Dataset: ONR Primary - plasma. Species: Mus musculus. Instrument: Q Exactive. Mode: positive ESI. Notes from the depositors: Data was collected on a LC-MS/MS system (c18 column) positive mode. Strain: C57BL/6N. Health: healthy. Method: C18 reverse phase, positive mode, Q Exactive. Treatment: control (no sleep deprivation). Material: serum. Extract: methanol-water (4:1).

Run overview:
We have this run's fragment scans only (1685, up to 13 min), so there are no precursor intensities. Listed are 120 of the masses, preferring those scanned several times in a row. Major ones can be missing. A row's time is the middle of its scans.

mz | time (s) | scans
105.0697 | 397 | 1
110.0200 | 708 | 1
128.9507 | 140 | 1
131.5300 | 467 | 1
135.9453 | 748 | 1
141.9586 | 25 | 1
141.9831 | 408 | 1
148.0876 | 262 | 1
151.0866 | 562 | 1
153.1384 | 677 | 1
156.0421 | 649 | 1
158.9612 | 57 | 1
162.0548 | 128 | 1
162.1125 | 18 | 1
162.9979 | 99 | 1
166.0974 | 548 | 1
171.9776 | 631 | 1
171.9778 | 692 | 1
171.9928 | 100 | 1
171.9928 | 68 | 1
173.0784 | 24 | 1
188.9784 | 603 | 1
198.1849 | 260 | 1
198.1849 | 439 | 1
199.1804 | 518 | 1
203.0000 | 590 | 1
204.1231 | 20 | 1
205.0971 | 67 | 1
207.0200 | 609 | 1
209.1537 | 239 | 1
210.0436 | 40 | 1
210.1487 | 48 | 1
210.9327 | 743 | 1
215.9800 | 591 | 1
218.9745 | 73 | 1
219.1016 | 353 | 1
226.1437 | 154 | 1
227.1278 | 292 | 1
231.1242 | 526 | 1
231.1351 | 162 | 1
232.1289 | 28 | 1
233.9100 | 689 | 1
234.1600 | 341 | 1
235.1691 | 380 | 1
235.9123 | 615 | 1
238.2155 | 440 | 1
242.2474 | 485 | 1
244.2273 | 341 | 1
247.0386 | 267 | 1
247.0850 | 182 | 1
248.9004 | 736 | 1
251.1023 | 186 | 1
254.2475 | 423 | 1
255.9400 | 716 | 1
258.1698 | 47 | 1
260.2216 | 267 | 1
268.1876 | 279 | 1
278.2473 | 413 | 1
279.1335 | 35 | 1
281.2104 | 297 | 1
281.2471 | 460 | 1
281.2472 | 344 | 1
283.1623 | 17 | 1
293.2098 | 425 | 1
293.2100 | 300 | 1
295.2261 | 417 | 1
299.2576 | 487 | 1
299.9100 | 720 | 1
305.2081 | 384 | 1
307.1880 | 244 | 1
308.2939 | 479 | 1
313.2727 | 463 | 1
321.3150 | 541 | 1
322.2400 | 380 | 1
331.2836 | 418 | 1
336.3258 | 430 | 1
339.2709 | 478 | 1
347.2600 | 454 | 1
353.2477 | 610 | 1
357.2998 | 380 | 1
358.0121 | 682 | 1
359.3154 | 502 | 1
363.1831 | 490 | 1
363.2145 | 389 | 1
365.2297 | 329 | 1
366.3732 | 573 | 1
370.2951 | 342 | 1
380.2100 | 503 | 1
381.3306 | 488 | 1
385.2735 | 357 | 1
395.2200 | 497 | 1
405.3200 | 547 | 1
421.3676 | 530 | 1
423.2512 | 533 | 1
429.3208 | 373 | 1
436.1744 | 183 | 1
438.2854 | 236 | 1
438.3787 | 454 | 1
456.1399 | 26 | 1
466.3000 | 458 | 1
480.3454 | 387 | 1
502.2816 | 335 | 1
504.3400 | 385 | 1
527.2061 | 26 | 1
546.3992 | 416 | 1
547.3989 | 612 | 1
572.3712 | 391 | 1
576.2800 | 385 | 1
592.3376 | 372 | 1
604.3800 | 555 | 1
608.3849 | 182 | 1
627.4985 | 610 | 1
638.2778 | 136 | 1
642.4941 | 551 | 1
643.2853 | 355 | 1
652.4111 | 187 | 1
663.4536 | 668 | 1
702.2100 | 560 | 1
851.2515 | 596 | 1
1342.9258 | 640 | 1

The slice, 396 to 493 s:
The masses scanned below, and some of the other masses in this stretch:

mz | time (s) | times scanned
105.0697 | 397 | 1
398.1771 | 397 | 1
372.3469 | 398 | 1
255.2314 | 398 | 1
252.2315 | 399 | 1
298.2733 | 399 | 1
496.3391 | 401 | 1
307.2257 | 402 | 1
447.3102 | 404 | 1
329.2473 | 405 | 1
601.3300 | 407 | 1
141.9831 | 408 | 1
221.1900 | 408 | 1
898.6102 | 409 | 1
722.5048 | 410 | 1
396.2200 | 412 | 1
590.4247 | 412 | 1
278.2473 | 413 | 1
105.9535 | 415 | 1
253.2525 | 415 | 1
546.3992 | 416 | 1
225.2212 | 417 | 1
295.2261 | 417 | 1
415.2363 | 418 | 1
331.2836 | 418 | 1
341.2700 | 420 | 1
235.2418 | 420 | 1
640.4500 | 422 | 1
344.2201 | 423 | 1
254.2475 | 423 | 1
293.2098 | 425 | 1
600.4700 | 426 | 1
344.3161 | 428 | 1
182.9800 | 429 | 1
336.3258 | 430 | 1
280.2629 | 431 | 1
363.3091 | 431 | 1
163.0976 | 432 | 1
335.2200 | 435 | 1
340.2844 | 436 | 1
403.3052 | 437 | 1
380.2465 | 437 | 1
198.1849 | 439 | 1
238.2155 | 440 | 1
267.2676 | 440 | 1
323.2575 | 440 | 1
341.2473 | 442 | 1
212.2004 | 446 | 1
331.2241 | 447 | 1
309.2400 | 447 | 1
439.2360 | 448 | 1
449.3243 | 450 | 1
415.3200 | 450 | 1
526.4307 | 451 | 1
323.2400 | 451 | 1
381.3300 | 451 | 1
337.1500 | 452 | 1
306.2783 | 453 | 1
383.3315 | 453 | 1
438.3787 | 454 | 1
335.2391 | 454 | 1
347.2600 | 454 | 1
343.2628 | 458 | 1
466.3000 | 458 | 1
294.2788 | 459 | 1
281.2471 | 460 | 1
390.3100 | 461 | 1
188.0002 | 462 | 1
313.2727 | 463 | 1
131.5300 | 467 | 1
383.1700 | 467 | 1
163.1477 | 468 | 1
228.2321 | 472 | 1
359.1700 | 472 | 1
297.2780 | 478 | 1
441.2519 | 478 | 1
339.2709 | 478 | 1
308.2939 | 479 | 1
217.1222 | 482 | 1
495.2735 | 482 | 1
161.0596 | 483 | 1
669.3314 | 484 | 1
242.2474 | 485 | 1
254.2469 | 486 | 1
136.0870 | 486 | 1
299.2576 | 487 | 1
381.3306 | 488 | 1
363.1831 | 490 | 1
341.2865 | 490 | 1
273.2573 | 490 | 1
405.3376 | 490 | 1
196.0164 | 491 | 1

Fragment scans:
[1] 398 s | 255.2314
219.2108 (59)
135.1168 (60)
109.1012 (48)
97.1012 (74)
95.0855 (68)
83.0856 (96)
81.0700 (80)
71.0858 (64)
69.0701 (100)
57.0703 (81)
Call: Composition C16H31O2+; not identified further.
Peaks: 57.0703 C4H9+ | 69.0701 C5H9+ | 71.0858 C5H11+ | 81.0700 C6H9+ | 83.0856 C6H11+ | 95.0855 C7H11+ | 97.1012 C7H13+ | 109.1012 C8H13+ | 135.1168 C10H15+ | 219.2108 C16H27+ (loss of 2 H2O)

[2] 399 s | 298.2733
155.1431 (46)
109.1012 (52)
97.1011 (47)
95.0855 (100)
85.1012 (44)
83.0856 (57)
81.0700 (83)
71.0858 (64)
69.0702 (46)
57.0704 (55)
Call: Composition C18H36NO2+; not identified further.
Peaks: 57.0704 C4H9+ | 69.0702 C5H9+ | 71.0858 C5H11+ | 81.0700 C6H9+ | 83.0856 C6H11+ | 85.1012 C6H13+ | 95.0855 C7H11+ | 97.1011 C7H13+ | 109.1012 C8H13+ | 155.1431 C10H19O+

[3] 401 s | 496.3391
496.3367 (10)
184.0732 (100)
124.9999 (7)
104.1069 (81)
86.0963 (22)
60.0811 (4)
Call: Level 3: LPC 16:0 | C24H50NO7P | [M+H]+.
Peaks: 86.0963 C5H12N+ | 104.1069 C5H14NO+ | 124.9999 C2H6O4P+ | 184.0732 C5H15NO4P+ | 496.3367 C24H51NO7P+ precursor

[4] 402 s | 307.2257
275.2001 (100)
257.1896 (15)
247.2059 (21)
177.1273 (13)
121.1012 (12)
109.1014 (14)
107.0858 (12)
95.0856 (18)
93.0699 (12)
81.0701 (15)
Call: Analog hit: FA 18:2;O3 | [M+H-2H2O]+ | delta +14.0157 | +CH2. Ion formula C19H31O3+. Likely change: one more CH2 (methylated form or homolog). The scaffold is a hypothesis.
Peaks: 81.0701 C6H9+ | 93.0699 C7H9+ | 95.0856 C7H11+ | 107.0858 C8H11+ | 109.1014 C8H13+ | 121.1012 C9H13+ | 177.1273 C12H17O+ | 247.2059 C17H27O+ (loss of C2H4O2) | 257.1896 C18H25O+ | 275.2001 C18H27O2+ (loss of CH4O)

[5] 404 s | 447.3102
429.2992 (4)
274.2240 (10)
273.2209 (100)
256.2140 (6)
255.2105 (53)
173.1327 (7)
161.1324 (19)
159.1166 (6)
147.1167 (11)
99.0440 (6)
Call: Composition C27H43O5+; not identified further. Likely class: Steroids and steroid derivatives.
Peaks: 99.0440 C5H7O2+ | 147.1167 C11H15+ | 159.1166 C12H15+ | 161.1324 C12H17+ | 173.1327 C13H17+ | 255.2105 C19H27+ | 273.2209 C19H29O+

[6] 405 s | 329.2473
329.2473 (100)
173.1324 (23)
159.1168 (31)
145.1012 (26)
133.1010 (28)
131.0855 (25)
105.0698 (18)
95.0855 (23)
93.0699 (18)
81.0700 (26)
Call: Composition C22H33O2+; not identified further.
Peaks: 81.0700 C6H9+ | 93.0699 C7H9+ | 95.0855 C7H11+ | 105.0698 C8H9+ | 131.0855 C10H11+ | 133.1010 C10H13+ | 145.1012 C11H13+ | 159.1168 C12H15+ | 173.1324 C13H17+ | 329.2473 C22H33O2+ precursor

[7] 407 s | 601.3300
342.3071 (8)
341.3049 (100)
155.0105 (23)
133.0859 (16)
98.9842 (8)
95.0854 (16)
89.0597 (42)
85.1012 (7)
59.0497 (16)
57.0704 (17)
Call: By mass alone: 133.0859 C6H13O3+, 95.0854 C7H11+, 89.0597 C4H9O2+, 85.1012 C6H13+, 59.0497 C3H7O+, 57.0704 C4H9+. Commonly read as 133.0859 (polyethylene glycol unit), 89.0597 (polyethylene glycol unit), though other structures fit.

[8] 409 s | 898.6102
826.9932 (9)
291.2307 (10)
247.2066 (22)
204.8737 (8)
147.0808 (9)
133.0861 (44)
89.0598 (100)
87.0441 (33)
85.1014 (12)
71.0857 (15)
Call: [M+NH4]+ of C45H84O16; a weak lead is CCCCCCCCCc1ccc(OCCOCCOCCOCCOCCOCCOCCOCCOCCOCCOCCOCCOCCOCCOCCO)cc1 or something close to it. Likely class: Phenol ethers.
Candidates for C45H84O16 [M+NH4]+, with the chance of each: 38% CCCCCCCCCc1ccc(OCCOCCOCCOCCOCCOCCOCCOCCOCCOCCOCCOCCOCCOCCOCCO)cc1 | 6% CCCCCCCCCc1ccccc1OCCOCCOCCOCCOCCOCCOCCOCCOCCOCCOCCOCCOCCOCCOCCO | 4% CCC(C)CCC(CC)c1ccc(OCCOCCOCCOCCOCCOCCOCCOCCOCCOCCOCCOCCOCCOCCOCCO)cc1 | 4% CCCCCCC(C)(C)c1ccc(OCCOCCOCCOCCOCCOCCOCCOCCOCCOCCOCCOCCOCCOCCOCCO)cc1 | 3% CCCCCC(C)(CC)c1ccc(OCCOCCOCCOCCOCCOCCOCCOCCOCCOCCOCCOCCOCCOCCOCCO)cc1 | 45% none of these
Peaks: 71.0857 C5H11+ | 85.1014 C6H13+ | 87.0441 C4H7O2+ | 89.0598 C4H9O2+ | 133.0861 C6H13O3+ | 147.0808 C10H11O+ | 247.2066 C17H27O+ | 291.2307 C19H31O2+

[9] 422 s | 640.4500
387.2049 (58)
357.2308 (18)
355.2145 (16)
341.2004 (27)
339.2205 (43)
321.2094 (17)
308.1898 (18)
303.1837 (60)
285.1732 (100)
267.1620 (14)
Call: No confident match or formula.

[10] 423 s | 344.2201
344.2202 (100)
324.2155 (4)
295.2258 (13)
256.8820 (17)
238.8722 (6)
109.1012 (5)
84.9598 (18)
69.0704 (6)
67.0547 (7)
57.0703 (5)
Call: Best ion formula, uncertain: C19H31NNaO3+. This ion alone may not settle the call.

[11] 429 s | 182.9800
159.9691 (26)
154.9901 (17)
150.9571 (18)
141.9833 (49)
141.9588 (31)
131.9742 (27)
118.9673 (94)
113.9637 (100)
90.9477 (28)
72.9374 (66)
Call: Reads as inorganic or metal-containing ion.

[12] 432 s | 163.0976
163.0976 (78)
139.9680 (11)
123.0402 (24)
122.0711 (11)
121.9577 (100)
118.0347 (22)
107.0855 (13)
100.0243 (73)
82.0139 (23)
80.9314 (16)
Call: By mass alone: 122.0711 C6H8N3+, 107.0855 C8H11+.

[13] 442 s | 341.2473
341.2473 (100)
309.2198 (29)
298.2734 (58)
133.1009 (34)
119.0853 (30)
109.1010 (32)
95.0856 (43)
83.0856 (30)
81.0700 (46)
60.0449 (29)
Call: Composition C23H33O2+; not identified further.
Peaks: 81.0700 C6H9+ | 83.0856 C6H11+ | 95.0856 C7H11+ | 109.1010 C8H13+ | 119.0853 C9H11+ | 133.1009 C10H13+ | 309.2198 C22H29O+ (loss of CH4O) | 341.2473 C23H33O2+ precursor

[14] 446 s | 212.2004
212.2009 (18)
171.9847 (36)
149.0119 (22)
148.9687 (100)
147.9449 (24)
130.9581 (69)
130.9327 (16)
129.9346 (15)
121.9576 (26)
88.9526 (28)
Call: Best ion formula, uncertain: C13H26NO+. This spectrum alone may not be enough to confirm it. Much of the strong signal is not assigned to this ion.

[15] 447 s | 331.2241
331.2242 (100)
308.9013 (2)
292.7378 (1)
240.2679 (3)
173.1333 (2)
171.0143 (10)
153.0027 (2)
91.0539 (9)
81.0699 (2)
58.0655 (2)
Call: Best ion formula, uncertain: C19H32NaO3+. This ion alone may not settle the call.

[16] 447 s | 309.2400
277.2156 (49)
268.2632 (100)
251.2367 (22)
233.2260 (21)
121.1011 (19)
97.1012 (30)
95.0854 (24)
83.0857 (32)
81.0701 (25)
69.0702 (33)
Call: Best ion formula, uncertain: C19H33O3+.
Peaks: 69.0702 C5H9+ | 81.0701 C6H9+ | 83.0857 C6H11+ | 95.0854 C7H11+ | 97.1012 C7H13+ | 121.1011 C9H13+ | 233.2260 C17H29+ (loss of C2H4O3) | 251.2367 C17H31O+ (loss of C2H2O2) | 277.2156 C18H29O2+ (loss of CH4O)

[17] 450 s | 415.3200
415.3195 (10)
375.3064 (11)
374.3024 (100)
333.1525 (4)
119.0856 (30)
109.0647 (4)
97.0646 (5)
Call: By mass alone: 119.0856 C9H11+, 97.0646 C6H9O+.

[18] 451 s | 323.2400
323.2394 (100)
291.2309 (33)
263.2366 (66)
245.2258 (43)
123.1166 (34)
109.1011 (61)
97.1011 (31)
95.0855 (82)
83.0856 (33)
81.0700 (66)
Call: Formula candidates: C20H35OS+, score 0.54. If C20H35OS+: fragments: 263.2366 C18H31O+, 245.2258 C18H29+, 123.1166 C9H15+, 109.1011 C8H13+, 97.1011 C7H13+, 95.0855 C7H11+, 83.0856 C6H11+, 81.0700 C6H9+.

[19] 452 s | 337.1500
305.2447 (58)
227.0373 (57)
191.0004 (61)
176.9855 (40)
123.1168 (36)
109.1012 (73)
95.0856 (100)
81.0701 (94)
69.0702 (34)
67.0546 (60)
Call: By mass alone: 123.1168 C9H15+, 109.1012 C8H13+, 95.0856 C7H11+, 81.0701 C6H9+, 69.0702 C5H9+, 67.0546 C5H7+. Formula candidates: C14H25O9+, score 0.16.

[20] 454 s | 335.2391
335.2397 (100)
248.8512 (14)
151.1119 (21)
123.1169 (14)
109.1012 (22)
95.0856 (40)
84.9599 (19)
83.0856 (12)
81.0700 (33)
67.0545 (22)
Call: By mass alone: 151.1119 C10H15O+, 123.1169 C9H15+, 109.1012 C8H13+, 95.0856 C7H11+, 83.0856 C6H11+, 81.0700 C6H9+, 67.0545 C5H7+. Formula candidates: C21H35OS+, score 0.35.

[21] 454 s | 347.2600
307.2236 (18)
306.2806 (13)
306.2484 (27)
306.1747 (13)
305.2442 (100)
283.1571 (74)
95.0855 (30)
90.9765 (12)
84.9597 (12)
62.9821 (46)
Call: By mass alone: 95.0855 C7H11+.

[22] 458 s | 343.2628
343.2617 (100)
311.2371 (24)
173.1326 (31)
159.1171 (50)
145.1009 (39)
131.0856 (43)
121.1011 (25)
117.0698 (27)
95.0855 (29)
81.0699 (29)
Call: Neutral losses: CH4O to 311.2371. Formula candidates: C23H35O2+, score 0.83. If C23H35O2+: fragment formulas: 311.2371 C22H31O+, 173.1326 C13H17+, 159.1171 C12H15+, 145.1009 C11H13+, 131.0856 C10H11+, 121.1011 C9H13+, 117.0698 C9H9+, 95.0855 C7H11+, 81.0699 C6H9+.

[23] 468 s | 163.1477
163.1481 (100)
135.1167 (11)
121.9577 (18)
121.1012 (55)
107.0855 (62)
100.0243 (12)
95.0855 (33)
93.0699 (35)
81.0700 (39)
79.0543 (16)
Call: Composition C12H19+; not identified further.
Peaks: 79.0543 C6H7+ (loss of C6H12) | 81.0700 C6H9+ (loss of C6H10) | 93.0699 C7H9+ (loss of C5H10) | 95.0855 C7H11+ (loss of C5H8) | 107.0855 C8H11+ (loss of C4H8) | 121.1012 C9H13+ (loss of C3H6) | 135.1167 C10H15+ (loss of C2H4) | 163.1481 C12H19+ precursor

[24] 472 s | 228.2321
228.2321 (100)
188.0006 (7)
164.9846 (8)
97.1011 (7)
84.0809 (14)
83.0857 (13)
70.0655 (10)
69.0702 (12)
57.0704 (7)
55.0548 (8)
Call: Ion C14H30NO+, likely [M+H]+ of C14H29NO; structure open.
Peaks: 55.0548 C4H7+ | 57.0704 C4H9+ | 69.0702 C5H9+ | 70.0655 C4H8N+ | 83.0857 C6H11+ | 84.0809 C5H10N+ | 97.1011 C7H13+ | 228.2321 C14H30NO+ precursor

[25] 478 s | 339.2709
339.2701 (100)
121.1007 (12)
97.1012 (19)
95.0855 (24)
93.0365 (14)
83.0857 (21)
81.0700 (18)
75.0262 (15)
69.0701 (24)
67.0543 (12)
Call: Level 4: C21H39OS+.
Peaks: 67.0543 C5H7+ | 69.0701 C5H9+ | 75.0262 C3H7S+ | 81.0700 C6H9+ | 83.0857 C6H11+ | 93.0365 C3H9OS+ | 95.0855 C7H11+ | 97.1012 C7H13+ | 121.1007 C9H13+ | 339.2701 C21H39OS+ precursor

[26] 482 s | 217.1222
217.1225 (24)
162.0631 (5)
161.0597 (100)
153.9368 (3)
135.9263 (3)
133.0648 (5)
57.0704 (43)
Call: Composition C14H17O2+; not identified further.
Peaks: 57.0704 C4H9+ | 133.0648 C9H9O+ (loss of C5H8O) | 161.0597 C10H9O2+ (loss of C4H8) | 217.1225 C14H17O2+ precursor

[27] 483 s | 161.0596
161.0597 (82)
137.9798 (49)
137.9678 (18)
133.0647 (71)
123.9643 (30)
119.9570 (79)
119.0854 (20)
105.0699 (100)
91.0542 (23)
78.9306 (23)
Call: Composition C10H9O2+; not identified further.

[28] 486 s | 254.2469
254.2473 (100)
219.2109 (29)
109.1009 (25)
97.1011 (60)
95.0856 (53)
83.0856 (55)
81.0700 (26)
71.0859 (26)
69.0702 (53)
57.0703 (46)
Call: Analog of FA 22:1 amide; mass difference -84.0939, -C6H12. Ion C16H32NO+, neutral C16H31NO. Likely change: C6H12 fewer (shorter chain). The formula is firmer than the structure.
Peaks: 57.0703 C4H9+ | 69.0702 C5H9+ | 71.0859 C5H11+ | 81.0700 C6H9+ | 83.0856 C6H11+ | 95.0856 C7H11+ | 97.1011 C7H13+ | 109.1009 C8H13+ | 219.2109 C16H27+ (loss of H2O + NH3) | 254.2473 C16H32NO+ precursor

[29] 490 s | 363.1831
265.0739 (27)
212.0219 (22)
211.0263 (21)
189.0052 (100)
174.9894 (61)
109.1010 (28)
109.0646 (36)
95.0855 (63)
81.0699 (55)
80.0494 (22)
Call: By mass alone: 109.1010 C8H13+, 109.0646 C7H9O+, 95.0855 C7H11+, 81.0699 C6H9+, 80.0494 C5H6N+.

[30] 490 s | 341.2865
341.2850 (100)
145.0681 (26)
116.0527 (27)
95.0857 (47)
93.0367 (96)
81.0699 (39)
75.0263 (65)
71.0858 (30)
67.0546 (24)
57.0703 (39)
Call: By mass alone: 95.0857 C7H11+, 81.0699 C6H9+, 71.0858 C5H11+, 67.0546 C5H7+, 57.0703 C4H9+. Formula candidates: C21H41OS+, score 0.45.

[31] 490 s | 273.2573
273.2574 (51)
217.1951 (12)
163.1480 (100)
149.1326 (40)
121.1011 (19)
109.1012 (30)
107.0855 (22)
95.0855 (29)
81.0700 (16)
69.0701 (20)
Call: Composition C20H33+; not identified further.
Peaks: 69.0701 C5H9+ | 81.0700 C6H9+ | 95.0855 C7H11+ | 107.0855 C8H11+ | 109.1012 C8H13+ | 121.1011 C9H13+ | 149.1326 C11H17+ | 163.1480 C12H19+ | 217.1951 C16H25+ (loss of C4H8) | 273.2574 C20H33+ precursor

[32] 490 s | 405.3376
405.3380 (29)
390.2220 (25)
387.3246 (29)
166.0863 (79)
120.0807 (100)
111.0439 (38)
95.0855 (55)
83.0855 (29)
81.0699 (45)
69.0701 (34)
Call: By mass alone: 120.0807 C8H10N+, 111.0439 C6H7O2+, 95.0855 C7H11+, 83.0855 C6H11+, 81.0699 C6H9+, 69.0701 C5H9+. Commonly read as 120.0807 (phenylalanine immonium), though other structures fit.

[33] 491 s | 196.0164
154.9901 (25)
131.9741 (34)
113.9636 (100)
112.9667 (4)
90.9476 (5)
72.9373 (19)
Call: Reads as inorganic or metal-containing ion.

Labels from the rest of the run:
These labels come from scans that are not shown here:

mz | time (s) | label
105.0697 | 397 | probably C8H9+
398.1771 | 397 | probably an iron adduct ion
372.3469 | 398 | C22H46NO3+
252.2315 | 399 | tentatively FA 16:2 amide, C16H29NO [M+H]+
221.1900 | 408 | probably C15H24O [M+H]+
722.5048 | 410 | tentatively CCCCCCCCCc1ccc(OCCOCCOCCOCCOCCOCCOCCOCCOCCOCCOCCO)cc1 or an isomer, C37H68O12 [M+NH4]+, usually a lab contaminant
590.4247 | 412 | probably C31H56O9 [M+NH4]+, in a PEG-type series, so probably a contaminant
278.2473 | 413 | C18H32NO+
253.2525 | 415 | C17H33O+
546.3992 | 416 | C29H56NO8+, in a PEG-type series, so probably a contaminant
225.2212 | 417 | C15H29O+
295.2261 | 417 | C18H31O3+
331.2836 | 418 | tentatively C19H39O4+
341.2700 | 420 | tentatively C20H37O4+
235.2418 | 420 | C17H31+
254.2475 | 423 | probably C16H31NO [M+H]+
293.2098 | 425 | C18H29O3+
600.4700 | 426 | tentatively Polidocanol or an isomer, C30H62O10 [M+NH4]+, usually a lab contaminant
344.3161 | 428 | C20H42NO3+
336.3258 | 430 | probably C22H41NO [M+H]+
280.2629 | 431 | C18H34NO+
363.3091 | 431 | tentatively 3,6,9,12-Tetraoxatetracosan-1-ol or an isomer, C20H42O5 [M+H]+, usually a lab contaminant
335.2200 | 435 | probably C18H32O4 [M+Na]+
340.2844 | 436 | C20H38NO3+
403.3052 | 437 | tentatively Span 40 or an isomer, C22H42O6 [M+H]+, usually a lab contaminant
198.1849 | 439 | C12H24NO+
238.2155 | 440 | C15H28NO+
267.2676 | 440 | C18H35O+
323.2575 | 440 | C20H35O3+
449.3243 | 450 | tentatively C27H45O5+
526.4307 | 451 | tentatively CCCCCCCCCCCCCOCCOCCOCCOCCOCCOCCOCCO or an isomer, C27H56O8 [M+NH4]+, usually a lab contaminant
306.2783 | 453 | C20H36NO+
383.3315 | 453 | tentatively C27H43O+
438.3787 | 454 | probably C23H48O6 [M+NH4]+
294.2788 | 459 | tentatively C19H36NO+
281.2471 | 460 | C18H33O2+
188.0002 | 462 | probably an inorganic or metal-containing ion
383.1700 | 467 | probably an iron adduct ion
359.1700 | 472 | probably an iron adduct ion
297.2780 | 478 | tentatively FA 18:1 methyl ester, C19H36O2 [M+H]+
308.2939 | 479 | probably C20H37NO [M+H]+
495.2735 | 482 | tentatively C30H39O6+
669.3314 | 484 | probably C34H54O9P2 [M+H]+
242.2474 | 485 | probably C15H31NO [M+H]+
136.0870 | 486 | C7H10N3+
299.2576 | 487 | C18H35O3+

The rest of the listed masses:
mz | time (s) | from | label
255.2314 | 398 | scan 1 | C16H31O2+
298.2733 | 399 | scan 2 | C18H36NO2+
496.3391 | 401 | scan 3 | LPC 16:0, C24H50NO7P [M+H]+
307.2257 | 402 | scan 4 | C19H31O3+
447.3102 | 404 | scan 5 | C27H43O5+
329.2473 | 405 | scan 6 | C22H33O2+
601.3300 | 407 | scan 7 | no label
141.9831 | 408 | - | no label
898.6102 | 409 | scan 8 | tentatively CCCCCCCCCc1ccc(OCCOCCOCCOCCOCCOCCOCCOCCOCCOCCOCCOCCOCCOCCOCCO)cc1 or an isomer, C45H84O16 [M+NH4]+, usually a lab contaminant
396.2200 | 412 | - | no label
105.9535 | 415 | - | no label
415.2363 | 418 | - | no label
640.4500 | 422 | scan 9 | no label
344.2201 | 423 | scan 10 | tentatively C19H31NNaO3+
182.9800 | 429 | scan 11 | probably an inorganic or metal-containing ion
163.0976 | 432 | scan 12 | no label
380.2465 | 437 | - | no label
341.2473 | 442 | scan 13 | C23H33O2+
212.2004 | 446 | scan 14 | tentatively C13H26NO+ (the spectrum may be mixed)
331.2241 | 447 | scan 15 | tentatively C19H32NaO3+
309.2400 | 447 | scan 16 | tentatively C19H33O3+
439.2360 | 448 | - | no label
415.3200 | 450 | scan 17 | no label
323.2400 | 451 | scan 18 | no label
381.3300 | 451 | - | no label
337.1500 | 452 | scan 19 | no label
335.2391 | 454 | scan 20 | no label
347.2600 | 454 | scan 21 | no label
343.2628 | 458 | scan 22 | no label
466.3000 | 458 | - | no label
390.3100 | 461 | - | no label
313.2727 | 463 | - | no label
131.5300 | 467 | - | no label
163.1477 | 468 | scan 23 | C12H19+
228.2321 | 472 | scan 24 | probably C14H29NO [M+H]+
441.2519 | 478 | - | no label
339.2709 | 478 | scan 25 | C21H39OS+
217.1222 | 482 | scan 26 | C14H17O2+
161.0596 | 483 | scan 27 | probably C10H9O2+
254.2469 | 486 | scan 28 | C16H32NO+
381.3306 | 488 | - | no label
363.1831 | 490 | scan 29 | no label
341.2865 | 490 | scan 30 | no label
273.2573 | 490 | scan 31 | C20H33+
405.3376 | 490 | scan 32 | no label
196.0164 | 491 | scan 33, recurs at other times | probably an inorganic or metal-containing ion (perhaps background, or a peak's tail)